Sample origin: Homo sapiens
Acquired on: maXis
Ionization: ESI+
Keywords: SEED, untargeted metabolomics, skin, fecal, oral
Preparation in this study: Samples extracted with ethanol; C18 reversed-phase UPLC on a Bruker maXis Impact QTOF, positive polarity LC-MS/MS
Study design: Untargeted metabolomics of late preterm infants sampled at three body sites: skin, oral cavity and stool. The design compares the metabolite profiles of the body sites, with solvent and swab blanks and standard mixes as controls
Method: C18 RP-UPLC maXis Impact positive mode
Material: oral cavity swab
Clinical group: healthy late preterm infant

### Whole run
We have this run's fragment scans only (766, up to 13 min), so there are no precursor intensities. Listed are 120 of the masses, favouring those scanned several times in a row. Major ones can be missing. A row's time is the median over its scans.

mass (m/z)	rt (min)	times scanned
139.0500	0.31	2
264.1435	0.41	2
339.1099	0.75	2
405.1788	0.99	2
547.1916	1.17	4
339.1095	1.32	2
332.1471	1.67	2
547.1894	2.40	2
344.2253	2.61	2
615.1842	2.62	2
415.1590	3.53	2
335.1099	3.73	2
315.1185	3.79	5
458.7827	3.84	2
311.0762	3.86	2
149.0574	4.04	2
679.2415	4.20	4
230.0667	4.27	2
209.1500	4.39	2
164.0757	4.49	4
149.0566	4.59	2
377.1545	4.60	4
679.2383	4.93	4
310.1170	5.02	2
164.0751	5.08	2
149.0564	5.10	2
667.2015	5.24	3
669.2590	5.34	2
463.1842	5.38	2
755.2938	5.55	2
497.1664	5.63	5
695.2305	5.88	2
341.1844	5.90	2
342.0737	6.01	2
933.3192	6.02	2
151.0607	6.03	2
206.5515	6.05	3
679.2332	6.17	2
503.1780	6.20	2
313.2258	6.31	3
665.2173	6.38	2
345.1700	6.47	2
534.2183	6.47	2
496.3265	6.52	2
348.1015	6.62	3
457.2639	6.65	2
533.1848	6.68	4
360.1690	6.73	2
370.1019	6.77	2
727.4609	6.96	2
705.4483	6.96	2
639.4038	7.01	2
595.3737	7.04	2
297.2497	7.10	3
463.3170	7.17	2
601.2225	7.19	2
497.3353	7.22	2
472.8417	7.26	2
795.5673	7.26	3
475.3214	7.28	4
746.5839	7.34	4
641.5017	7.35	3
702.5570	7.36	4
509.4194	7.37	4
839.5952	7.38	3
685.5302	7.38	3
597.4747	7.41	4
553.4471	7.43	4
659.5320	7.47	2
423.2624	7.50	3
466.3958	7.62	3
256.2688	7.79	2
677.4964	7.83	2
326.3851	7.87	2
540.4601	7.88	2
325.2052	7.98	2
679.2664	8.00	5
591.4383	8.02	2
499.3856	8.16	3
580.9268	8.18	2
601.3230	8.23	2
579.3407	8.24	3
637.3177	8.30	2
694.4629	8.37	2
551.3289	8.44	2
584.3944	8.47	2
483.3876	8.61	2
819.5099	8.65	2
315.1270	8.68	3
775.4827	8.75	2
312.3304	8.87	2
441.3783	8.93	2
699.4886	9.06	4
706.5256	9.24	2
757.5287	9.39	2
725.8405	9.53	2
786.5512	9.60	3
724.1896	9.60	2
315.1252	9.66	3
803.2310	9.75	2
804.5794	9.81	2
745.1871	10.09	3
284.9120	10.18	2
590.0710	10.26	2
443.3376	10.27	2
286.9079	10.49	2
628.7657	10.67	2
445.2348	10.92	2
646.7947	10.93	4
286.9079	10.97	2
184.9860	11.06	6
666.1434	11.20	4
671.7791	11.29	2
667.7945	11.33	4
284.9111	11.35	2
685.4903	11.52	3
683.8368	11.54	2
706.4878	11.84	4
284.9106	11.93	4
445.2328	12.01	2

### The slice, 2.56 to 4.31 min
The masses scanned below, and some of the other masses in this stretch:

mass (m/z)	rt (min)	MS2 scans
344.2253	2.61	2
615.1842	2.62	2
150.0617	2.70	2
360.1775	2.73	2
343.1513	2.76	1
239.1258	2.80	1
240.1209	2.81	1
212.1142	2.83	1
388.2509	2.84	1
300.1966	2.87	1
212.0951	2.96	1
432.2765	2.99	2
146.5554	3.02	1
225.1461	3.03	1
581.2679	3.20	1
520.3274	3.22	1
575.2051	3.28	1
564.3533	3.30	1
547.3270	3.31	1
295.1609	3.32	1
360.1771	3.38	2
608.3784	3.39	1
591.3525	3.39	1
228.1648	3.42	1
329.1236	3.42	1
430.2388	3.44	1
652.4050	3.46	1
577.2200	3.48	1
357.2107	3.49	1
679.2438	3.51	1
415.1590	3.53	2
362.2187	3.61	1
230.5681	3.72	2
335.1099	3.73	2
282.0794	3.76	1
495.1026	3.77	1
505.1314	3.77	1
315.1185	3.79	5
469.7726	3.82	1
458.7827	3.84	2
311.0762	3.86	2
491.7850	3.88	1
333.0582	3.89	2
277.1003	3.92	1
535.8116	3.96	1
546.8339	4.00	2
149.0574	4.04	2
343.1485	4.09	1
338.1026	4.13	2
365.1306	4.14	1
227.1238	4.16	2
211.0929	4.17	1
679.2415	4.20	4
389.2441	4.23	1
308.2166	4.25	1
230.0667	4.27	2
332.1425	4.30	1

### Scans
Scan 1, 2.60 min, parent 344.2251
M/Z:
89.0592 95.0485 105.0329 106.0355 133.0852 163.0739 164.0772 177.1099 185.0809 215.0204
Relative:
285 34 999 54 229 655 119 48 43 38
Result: Likely heptaethylene glycol, OCCOCCOCCOCCOCCOCCOCCO (C14H30O8, [M+NH4]+). Estimated probability 0.88. Likely class: Organooxygen compounds.
Annotated peaks:
m/z 89.0592 C4H9O2+
m/z 105.0329 C7H5O+
m/z 133.0852 C6H13O3+
m/z 163.0739 C10H11O2+
m/z 185.0809 C9H13O4+
Structure candidates for C14H30O8 [M+NH4]+, most likely first:
heptaethylene glycol, OCCOCCOCCOCCOCCOCCOCCO 88%
none of these 12%

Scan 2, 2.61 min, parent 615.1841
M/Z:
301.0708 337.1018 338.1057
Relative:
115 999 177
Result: Tentative composition C26H40NaO11S2+. This ion alone may not settle the call. Estimated probability 0.54.

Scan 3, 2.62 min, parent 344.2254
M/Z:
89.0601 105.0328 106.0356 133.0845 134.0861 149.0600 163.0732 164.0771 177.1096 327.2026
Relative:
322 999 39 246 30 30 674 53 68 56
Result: Likely heptaethylene glycol, OCCOCCOCCOCCOCCOCCOCCO (C14H30O8, [M+NH4]+). Estimated probability 0.88. Likely class: Organooxygen compounds.
Annotated peaks:
m/z 89.0601 C4H9O2+
m/z 105.0328 C7H5O+
m/z 133.0845 C6H13O3+
m/z 327.2026 C14H31O8+ (loss of NH3)
Structure candidates for C14H30O8 [M+NH4]+, most likely first:
heptaethylene glycol, OCCOCCOCCOCCOCCOCCOCCO 88%
none of these 12%

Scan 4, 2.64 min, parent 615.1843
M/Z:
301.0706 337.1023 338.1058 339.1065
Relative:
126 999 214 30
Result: Ranked ion formulas (unconfirmed): C34H31O11+, score 0.15. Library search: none.

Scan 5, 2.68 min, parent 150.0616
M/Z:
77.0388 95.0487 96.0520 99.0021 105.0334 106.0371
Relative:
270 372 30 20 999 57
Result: Composition C9H9O2+; not identified further. What was isolated is the M+1 isotope of that ion. Estimated probability 0.94.

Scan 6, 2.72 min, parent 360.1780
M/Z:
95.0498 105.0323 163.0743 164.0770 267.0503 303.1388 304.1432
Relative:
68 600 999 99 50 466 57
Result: Tentatively Di(propylene glycol) dibenzoate, CC(COCC(C)OC(=O)c1ccccc1)OC(=O)c1ccccc1 (C20H22O5, [M+NH4]+). Estimated probability 0.61. Likely class: Benzene and substituted derivatives.
Annotated peaks:
m/z 95.0498 C6H7O+
m/z 105.0323 C7H5O+
m/z 163.0743 C10H11O2+
Structure candidates for C20H22O5 [M+NH4]+, most likely first:
Di(propylene glycol) dibenzoate, CC(COCC(C)OC(=O)c1ccccc1)OC(=O)c1ccccc1 61%
2-(2-benzoyloxypropoxy)propyl benzoate, CC(COC(=O)c1ccccc1)OCC(C)OC(=O)c1ccccc1 14%
2-(1-benzoyloxypropan-2-yloxy)propyl benzoate, CC(COC(=O)c1ccccc1)OC(C)COC(=O)c1ccccc1 6%
3-(3-benzoyloxypropoxy)propyl benzoate, O=C(OCCCOCCCOC(=O)c1ccccc1)c1ccccc1 4%
none of these 15%

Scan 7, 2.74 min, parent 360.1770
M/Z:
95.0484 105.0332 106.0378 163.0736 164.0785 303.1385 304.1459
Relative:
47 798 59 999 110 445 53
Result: Tentative composition C20H26NO5+. This scan alone may not settle the call. Much of the strong signal is not assigned to this ion.

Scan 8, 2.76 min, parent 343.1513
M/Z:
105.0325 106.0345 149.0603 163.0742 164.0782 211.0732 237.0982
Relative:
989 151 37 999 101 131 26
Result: Tentatively Di(propylene glycol) dibenzoate, CC(COCC(C)OC(=O)c1ccccc1)OC(=O)c1ccccc1 (C20H22O5, [M+H]+). Estimated probability 0.60. Likely class: Benzene and substituted derivatives.
Annotated peaks:
m/z 105.0325 C7H5O+
m/z 163.0742 C10H11O2+
Structure candidates for C20H22O5 [M+H]+, most likely first:
Di(propylene glycol) dibenzoate, CC(COCC(C)OC(=O)c1ccccc1)OC(=O)c1ccccc1 60%
2-(2-benzoyloxypropoxy)propyl benzoate, CC(COC(=O)c1ccccc1)OCC(C)OC(=O)c1ccccc1 11%
3-(3-benzoyloxypropoxy)propyl benzoate, O=C(OCCCOCCCOC(=O)c1ccccc1)c1ccccc1 10%
2-(1-benzoyloxypropan-2-yloxy)propyl benzoate, CC(COC(=O)c1ccccc1)OC(C)COC(=O)c1ccccc1 9%
none of these 10%

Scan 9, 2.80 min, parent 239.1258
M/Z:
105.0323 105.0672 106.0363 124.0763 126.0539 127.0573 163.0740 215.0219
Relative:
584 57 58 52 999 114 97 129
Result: Composition C13H19O4+; not identified further. This scan alone may not settle the call. Much of the strong signal is not assigned to this ion.

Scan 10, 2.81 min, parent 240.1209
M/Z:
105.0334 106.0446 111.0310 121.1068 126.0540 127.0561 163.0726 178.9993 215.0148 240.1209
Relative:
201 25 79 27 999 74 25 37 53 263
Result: Tentative composition C12H18NO4+. Estimated probability 0.62.
Annotated peaks:
m/z 105.0334 C7H5O+
m/z 126.0540 C6H8NO2+
m/z 240.1209 precursor

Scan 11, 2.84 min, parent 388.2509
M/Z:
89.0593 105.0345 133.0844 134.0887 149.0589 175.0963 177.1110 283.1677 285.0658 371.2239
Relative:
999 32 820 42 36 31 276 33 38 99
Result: Likely Octaethylene glycol, OCCOCCOCCOCCOCCOCCOCCOCCO (C16H34O9, [M+NH4]+). Estimated probability 0.88. Likely class: Organooxygen compounds.
Annotated peaks:
m/z 89.0593 C4H9O2+
m/z 133.0844 C6H13O3+
m/z 177.1110 C8H17O4+
m/z 371.2239 C16H35O9+ (loss of NH3)
Structure candidates for C16H34O9 [M+NH4]+, most likely first:
Octaethylene glycol, OCCOCCOCCOCCOCCOCCOCCOCCO 88%
none of these 12%

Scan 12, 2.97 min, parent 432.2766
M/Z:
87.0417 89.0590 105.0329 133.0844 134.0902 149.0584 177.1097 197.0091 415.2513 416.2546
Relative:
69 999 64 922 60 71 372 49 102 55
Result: Likely Nonaethylene glycol, OCCOCCOCCOCCOCCOCCOCCOCCOCCO (C18H38O10, [M+NH4]+). Estimated probability 0.87. Likely class: Organooxygen compounds.
Annotated peaks:
m/z 89.0590 C4H9O2+
m/z 105.0329 C7H5O+
m/z 133.0844 C6H13O3+
m/z 149.0584 C9H9O2+
m/z 415.2513 C18H39O10+ (loss of NH3)
m/z 416.2546 C17H38NO10+ (loss of CH4)
Structure candidates for C18H38O10 [M+NH4]+, most likely first:
Nonaethylene glycol, OCCOCCOCCOCCOCCOCCOCCOCCOCCO 87%
none of these 13%

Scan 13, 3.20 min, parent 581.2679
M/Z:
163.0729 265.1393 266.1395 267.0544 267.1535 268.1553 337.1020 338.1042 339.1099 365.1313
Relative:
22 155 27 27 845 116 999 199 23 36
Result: Tentative composition C31H42NaO9+. This scan alone may not settle the call. Much of the strong signal is not assigned to this ion.

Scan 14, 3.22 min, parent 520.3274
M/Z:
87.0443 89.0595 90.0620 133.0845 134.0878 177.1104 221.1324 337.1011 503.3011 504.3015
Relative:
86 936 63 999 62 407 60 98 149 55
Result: Likely undecaethylene glycol, OCCOCCOCCOCCOCCOCCOCCOCCOCCOCCOCCO (C22H46O12, [M+NH4]+). Estimated probability 0.74. Likely class: Organooxygen compounds. This scan alone may not settle the call.
Annotated peaks:
m/z 87.0443 C4H7O2+
m/z 89.0595 C4H9O2+
m/z 133.0845 C6H13O3+
m/z 177.1104 C8H17O4+
m/z 221.1324 C17H17+
m/z 503.3011 C22H47O12+ (loss of NH3)
Structure candidates for C22H46O12 [M+NH4]+, most likely first:
undecaethylene glycol, OCCOCCOCCOCCOCCOCCOCCOCCOCCOCCOCCO 74%
none of these 26%

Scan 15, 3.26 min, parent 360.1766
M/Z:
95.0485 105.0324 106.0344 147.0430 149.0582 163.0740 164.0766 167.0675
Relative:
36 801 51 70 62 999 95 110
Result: Tentatively Di(propylene glycol) dibenzoate, CC(COCC(C)OC(=O)c1ccccc1)OC(=O)c1ccccc1 (C20H22O5, [M+NH4]+). Estimated probability 0.62. Likely class: Benzene and substituted derivatives.
Annotated peaks:
m/z 105.0324 C7H5O+
m/z 147.0430 C9H7O2+
m/z 149.0582 C9H9O2+
m/z 163.0740 C10H11O2+
Structure candidates for C20H22O5 [M+NH4]+, most likely first:
Di(propylene glycol) dibenzoate, CC(COCC(C)OC(=O)c1ccccc1)OC(=O)c1ccccc1 62%
2-(2-benzoyloxypropoxy)propyl benzoate, CC(COC(=O)c1ccccc1)OCC(C)OC(=O)c1ccccc1 14%
2-(1-benzoyloxypropan-2-yloxy)propyl benzoate, CC(COC(=O)c1ccccc1)OC(C)COC(=O)c1ccccc1 6%
3-(3-benzoyloxypropoxy)propyl benzoate, O=C(OCCCOCCCOC(=O)c1ccccc1)c1ccccc1 4%
none of these 14%

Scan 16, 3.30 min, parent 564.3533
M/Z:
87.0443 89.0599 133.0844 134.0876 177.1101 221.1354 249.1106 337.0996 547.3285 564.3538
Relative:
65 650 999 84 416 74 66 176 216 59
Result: [M+NH4]+ of C24H50O13: dodecaethylene glycol, OCCOCCOCCOCCOCCOCCOCCOCCOCCOCCOCCOCCO. Estimated probability 0.95. Likely class: Organooxygen compounds.
Annotated peaks:
m/z 87.0443 C4H7O2+
m/z 89.0599 C4H9O2+
m/z 133.0844 C6H13O3+
m/z 221.1354 C17H17+
m/z 249.1106 C14H17O4+
m/z 337.0996 C9H21O13+
m/z 547.3285 C24H51O13+ (loss of NH3)
m/z 564.3538 precursor
Structure candidates for C24H50O13 [M+NH4]+, most likely first:
dodecaethylene glycol, OCCOCCOCCOCCOCCOCCOCCOCCOCCOCCOCCOCCO 95%
none of these 5%

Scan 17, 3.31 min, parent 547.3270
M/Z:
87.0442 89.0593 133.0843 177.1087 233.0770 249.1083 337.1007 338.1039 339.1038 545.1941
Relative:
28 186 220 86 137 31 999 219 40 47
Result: Appears at about the same time as scan 16, and together they fit one molecule, C24H50O13, as [M+NH4]+ there and [M+H]+ here. Tentatively dodecaethylene glycol, OCCOCCOCCOCCOCCOCCOCCOCCOCCOCCOCCOCCO (C24H50O13, [M+H]+). This scan alone may not settle the call. Estimated probability 0.59.
Annotated peaks:
m/z 89.0593 C4H9O2+
m/z 133.0843 C6H13O3+
m/z 337.1007 C9H21O13+
Structure candidates for C24H50O13 [M+H]+, most likely first:
dodecaethylene glycol, OCCOCCOCCOCCOCCOCCOCCOCCOCCOCCOCCOCCO 59%
none of these 41%

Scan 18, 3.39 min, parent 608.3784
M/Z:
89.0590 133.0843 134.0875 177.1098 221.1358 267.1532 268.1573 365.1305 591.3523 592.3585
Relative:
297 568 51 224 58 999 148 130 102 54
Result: Composition C26H58NO14+; not identified further. Much of the strong signal is not assigned to this ion.

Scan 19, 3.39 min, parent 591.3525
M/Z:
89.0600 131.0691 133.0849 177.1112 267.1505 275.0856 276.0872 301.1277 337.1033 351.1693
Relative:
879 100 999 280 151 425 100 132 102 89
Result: Likely HO-PEG13-OH, OCCOCCOCCOCCOCCOCCOCCOCCOCCOCCOCCOCCOCCO (C26H54O14, [M+H]+). This scan alone may not settle the call. Estimated probability 0.77.
Annotated peaks:
m/z 89.0600 C4H9O2+
m/z 131.0691 C6H11O3+
m/z 133.0849 C6H13O3+
m/z 177.1112 C8H17O4+
m/z 301.1277 C14H21O7+
Structure candidates for C26H54O14 [M+H]+, most likely first:
HO-PEG13-OH, OCCOCCOCCOCCOCCOCCOCCOCCOCCOCCOCCOCCOCCO 77%
none of these 23%

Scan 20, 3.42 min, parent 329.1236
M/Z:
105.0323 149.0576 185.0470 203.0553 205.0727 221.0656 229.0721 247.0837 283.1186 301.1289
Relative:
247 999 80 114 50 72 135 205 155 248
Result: Precursor loses CO to 301.1289, CH2O2 to 283.1186, C6H12O6 to 149.0576. Ranked ion formulas (unconfirmed): C16H17N4O4+, score 0.45. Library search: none.

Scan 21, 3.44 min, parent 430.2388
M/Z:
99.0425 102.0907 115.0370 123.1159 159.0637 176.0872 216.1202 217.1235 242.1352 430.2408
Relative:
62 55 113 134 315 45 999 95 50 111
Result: Composition C21H36NO8+; not identified further. Much of the strong signal is not assigned to this ion.

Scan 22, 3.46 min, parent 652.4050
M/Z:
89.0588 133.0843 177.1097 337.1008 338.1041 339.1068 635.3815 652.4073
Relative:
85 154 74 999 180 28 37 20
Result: Tentative composition C28H62NO15+.

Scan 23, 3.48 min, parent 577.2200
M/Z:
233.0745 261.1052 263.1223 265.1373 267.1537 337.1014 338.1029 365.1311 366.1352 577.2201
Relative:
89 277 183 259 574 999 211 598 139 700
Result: Composition C27H38NaO12+; not identified further. This ion alone may not settle the call. Much of the strong signal is not assigned to this ion.

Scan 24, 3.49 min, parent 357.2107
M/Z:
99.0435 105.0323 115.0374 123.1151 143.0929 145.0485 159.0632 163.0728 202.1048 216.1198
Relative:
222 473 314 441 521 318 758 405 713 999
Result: Reads as magnesium adduct ion (MgC17H34N2O2Cl+). Estimated probability 0.51.

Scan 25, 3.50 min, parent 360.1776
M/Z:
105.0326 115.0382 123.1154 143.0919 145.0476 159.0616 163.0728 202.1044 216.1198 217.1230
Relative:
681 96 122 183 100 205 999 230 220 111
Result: Composition C20H26NO5+; not identified further. This scan alone may not settle the call. Much of the strong signal is not assigned to this ion.

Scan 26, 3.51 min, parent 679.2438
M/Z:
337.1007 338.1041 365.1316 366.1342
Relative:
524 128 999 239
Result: Tentative composition C38H40NaO10+. This ion alone may not settle the call. Estimated probability 0.85.

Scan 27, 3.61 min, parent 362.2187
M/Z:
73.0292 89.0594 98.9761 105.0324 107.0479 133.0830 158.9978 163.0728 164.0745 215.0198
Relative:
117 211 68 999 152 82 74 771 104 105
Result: By mass alone: 89.0594 C4H9O2+, 73.0292 C3H5O2+. Often a marker: 89.0594 (polyethylene glycol unit); isomers are possible. Formula: undetermined. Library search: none.

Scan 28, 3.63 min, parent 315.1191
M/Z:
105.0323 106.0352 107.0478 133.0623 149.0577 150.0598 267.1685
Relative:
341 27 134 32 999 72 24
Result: Tentative composition C18H19O5+. This scan alone may not settle the call. Much of the strong signal is not assigned to this ion.

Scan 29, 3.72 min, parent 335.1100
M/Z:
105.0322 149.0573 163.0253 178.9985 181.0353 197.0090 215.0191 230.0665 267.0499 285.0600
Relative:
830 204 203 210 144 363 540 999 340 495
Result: Likely metal adduct ion. Estimated probability 0.52.

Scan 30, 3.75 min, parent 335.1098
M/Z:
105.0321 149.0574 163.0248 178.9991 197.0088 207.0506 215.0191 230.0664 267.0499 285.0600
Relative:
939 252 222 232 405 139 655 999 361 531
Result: Likely metal adduct ion. Estimated probability 0.52.

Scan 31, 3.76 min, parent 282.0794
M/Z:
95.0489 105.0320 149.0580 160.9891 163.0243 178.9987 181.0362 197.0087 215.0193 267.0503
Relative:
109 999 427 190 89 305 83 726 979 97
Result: Likely metal adduct ion. Estimated probability 0.51.

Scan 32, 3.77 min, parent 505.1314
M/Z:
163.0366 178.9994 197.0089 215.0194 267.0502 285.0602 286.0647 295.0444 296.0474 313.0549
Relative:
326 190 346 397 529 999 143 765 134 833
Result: Ranked ion formulas (unconfirmed): C19H25N2O14+, score 0.22. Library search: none.

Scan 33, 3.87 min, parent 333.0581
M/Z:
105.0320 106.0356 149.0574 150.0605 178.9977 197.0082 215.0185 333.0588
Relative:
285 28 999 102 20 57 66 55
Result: Ranked ion formulas (unconfirmed): C12H17N2O5S2+, score 0.09. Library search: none.

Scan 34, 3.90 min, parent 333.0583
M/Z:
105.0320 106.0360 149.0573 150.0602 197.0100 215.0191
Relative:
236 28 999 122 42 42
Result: Ranked ion formulas (unconfirmed): C12H17N2O5S2+, score 0.18. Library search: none.

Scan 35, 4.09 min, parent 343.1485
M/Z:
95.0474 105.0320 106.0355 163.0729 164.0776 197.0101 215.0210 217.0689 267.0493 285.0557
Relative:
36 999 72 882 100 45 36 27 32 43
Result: Ranked ion formulas (unconfirmed): C15H23N2O7+, score 0.09. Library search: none.

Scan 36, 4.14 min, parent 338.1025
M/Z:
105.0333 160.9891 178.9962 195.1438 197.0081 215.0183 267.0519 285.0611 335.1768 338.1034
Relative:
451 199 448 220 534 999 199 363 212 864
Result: Formula: undetermined. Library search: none.

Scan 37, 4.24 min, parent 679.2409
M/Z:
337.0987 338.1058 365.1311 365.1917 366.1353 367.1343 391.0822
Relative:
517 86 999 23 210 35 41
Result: Tentative composition C34H40NaO13+. This ion alone may not settle the call. Estimated probability 0.71.

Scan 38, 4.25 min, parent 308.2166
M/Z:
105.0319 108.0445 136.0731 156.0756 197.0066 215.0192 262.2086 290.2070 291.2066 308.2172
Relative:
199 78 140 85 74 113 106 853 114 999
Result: Precursor loses H2O to 290.2070. Formula: undetermined. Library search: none.

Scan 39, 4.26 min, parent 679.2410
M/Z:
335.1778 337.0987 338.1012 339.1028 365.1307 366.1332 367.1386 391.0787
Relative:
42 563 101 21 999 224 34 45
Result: Tentative composition C34H40NaO13+. This ion alone may not settle the call. Estimated probability 0.71.

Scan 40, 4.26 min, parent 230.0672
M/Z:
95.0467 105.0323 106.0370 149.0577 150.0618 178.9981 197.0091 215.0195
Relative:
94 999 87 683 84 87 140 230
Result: Formula: undetermined. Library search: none.

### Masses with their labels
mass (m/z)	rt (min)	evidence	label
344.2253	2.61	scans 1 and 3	likely heptaethylene glycol, C14H30O8 [M+NH4]+, usually a lab contaminant
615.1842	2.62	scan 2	tentatively C26H40NaO11S2+
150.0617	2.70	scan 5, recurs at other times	perhaps an isotope peak of C9H9O2+ (perhaps background, or a peak's tail)
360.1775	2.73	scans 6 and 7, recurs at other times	tentatively Di(propylene glycol) dibenzoate, C20H22O5 [M+NH4]+, usually a lab contaminant (perhaps background, or a peak's tail)
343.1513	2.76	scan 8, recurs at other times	tentatively Di(propylene glycol) dibenzoate, C20H22O5 [M+H]+, usually a lab contaminant (perhaps background, or a peak's tail)
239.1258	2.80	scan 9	probably C13H19O4+ (the spectrum may be mixed)
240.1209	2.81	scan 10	tentatively C12H18NO4+
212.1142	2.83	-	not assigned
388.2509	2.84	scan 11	likely Octaethylene glycol, C16H34O9 [M+NH4]+, usually a lab contaminant
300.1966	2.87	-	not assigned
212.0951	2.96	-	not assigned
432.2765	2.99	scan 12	likely Nonaethylene glycol, C18H38O10 [M+NH4]+, usually a lab contaminant
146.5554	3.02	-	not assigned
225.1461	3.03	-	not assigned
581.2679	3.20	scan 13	tentatively C31H42NaO9+ (the spectrum may be mixed)
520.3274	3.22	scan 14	likely undecaethylene glycol, C22H46O12 [M+NH4]+, usually a lab contaminant
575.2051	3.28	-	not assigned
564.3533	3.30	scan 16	dodecaethylene glycol, C24H50O13 [M+NH4]+, usually a lab contaminant
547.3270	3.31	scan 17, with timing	probably [M+H]+ of the molecule that gives 564.3533 (dodecaethylene glycol), usually a lab contaminant
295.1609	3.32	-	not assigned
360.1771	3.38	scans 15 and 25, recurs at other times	tentatively Di(propylene glycol) dibenzoate, C20H22O5 [M+NH4]+, usually a lab contaminant (perhaps background, or a peak's tail)
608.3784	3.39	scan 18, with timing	probably [M+NH4]+ of the molecule that gives 591.3525 (likely HO-PEG13-OH), usually a lab contaminant
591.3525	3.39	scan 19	likely HO-PEG13-OH, C26H54O14 [M+H]+, usually a lab contaminant
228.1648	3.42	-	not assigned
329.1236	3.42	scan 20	not assigned
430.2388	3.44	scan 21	probably C21H36NO8+ (the spectrum may be mixed)
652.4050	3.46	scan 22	tentatively C28H62NO15+
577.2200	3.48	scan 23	probably C27H38NaO12+ (the spectrum may be mixed)
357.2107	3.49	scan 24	probably a magnesium adduct ion
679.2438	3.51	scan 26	tentatively C38H40NaO10+
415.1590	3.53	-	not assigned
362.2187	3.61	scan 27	not assigned
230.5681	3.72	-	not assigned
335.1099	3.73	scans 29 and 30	probably a metal adduct ion
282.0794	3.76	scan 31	probably a metal adduct ion
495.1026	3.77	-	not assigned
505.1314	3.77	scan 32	not assigned
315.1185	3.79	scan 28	tentatively C18H19O5+ (the spectrum may be mixed)
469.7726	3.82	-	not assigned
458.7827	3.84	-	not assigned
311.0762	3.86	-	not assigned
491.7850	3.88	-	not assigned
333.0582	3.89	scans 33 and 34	not assigned
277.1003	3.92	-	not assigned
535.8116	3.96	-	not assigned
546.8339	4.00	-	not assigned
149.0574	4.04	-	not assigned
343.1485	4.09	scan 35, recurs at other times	not assigned (perhaps background, or a peak's tail)
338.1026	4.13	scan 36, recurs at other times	not assigned (perhaps background, or a peak's tail)
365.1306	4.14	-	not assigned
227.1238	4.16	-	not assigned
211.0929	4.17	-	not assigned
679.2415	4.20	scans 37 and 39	tentatively C34H40NaO13+
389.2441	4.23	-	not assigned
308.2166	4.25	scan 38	not assigned
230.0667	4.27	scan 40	not assigned
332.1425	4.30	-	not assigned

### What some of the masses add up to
- At 3.30 min, 2 masses probably come from one molecule, dodecaethylene glycol (C24H50O13), usually a lab contaminant: 564.3533 [M+NH4]+ and 547.3270 [M+H]+.
- At 3.39 min, 2 masses probably come from one molecule, likely HO-PEG13-OH (C26H54O14), usually a lab contaminant: 591.3525 [M+H]+ and 608.3784 [M+NH4]+.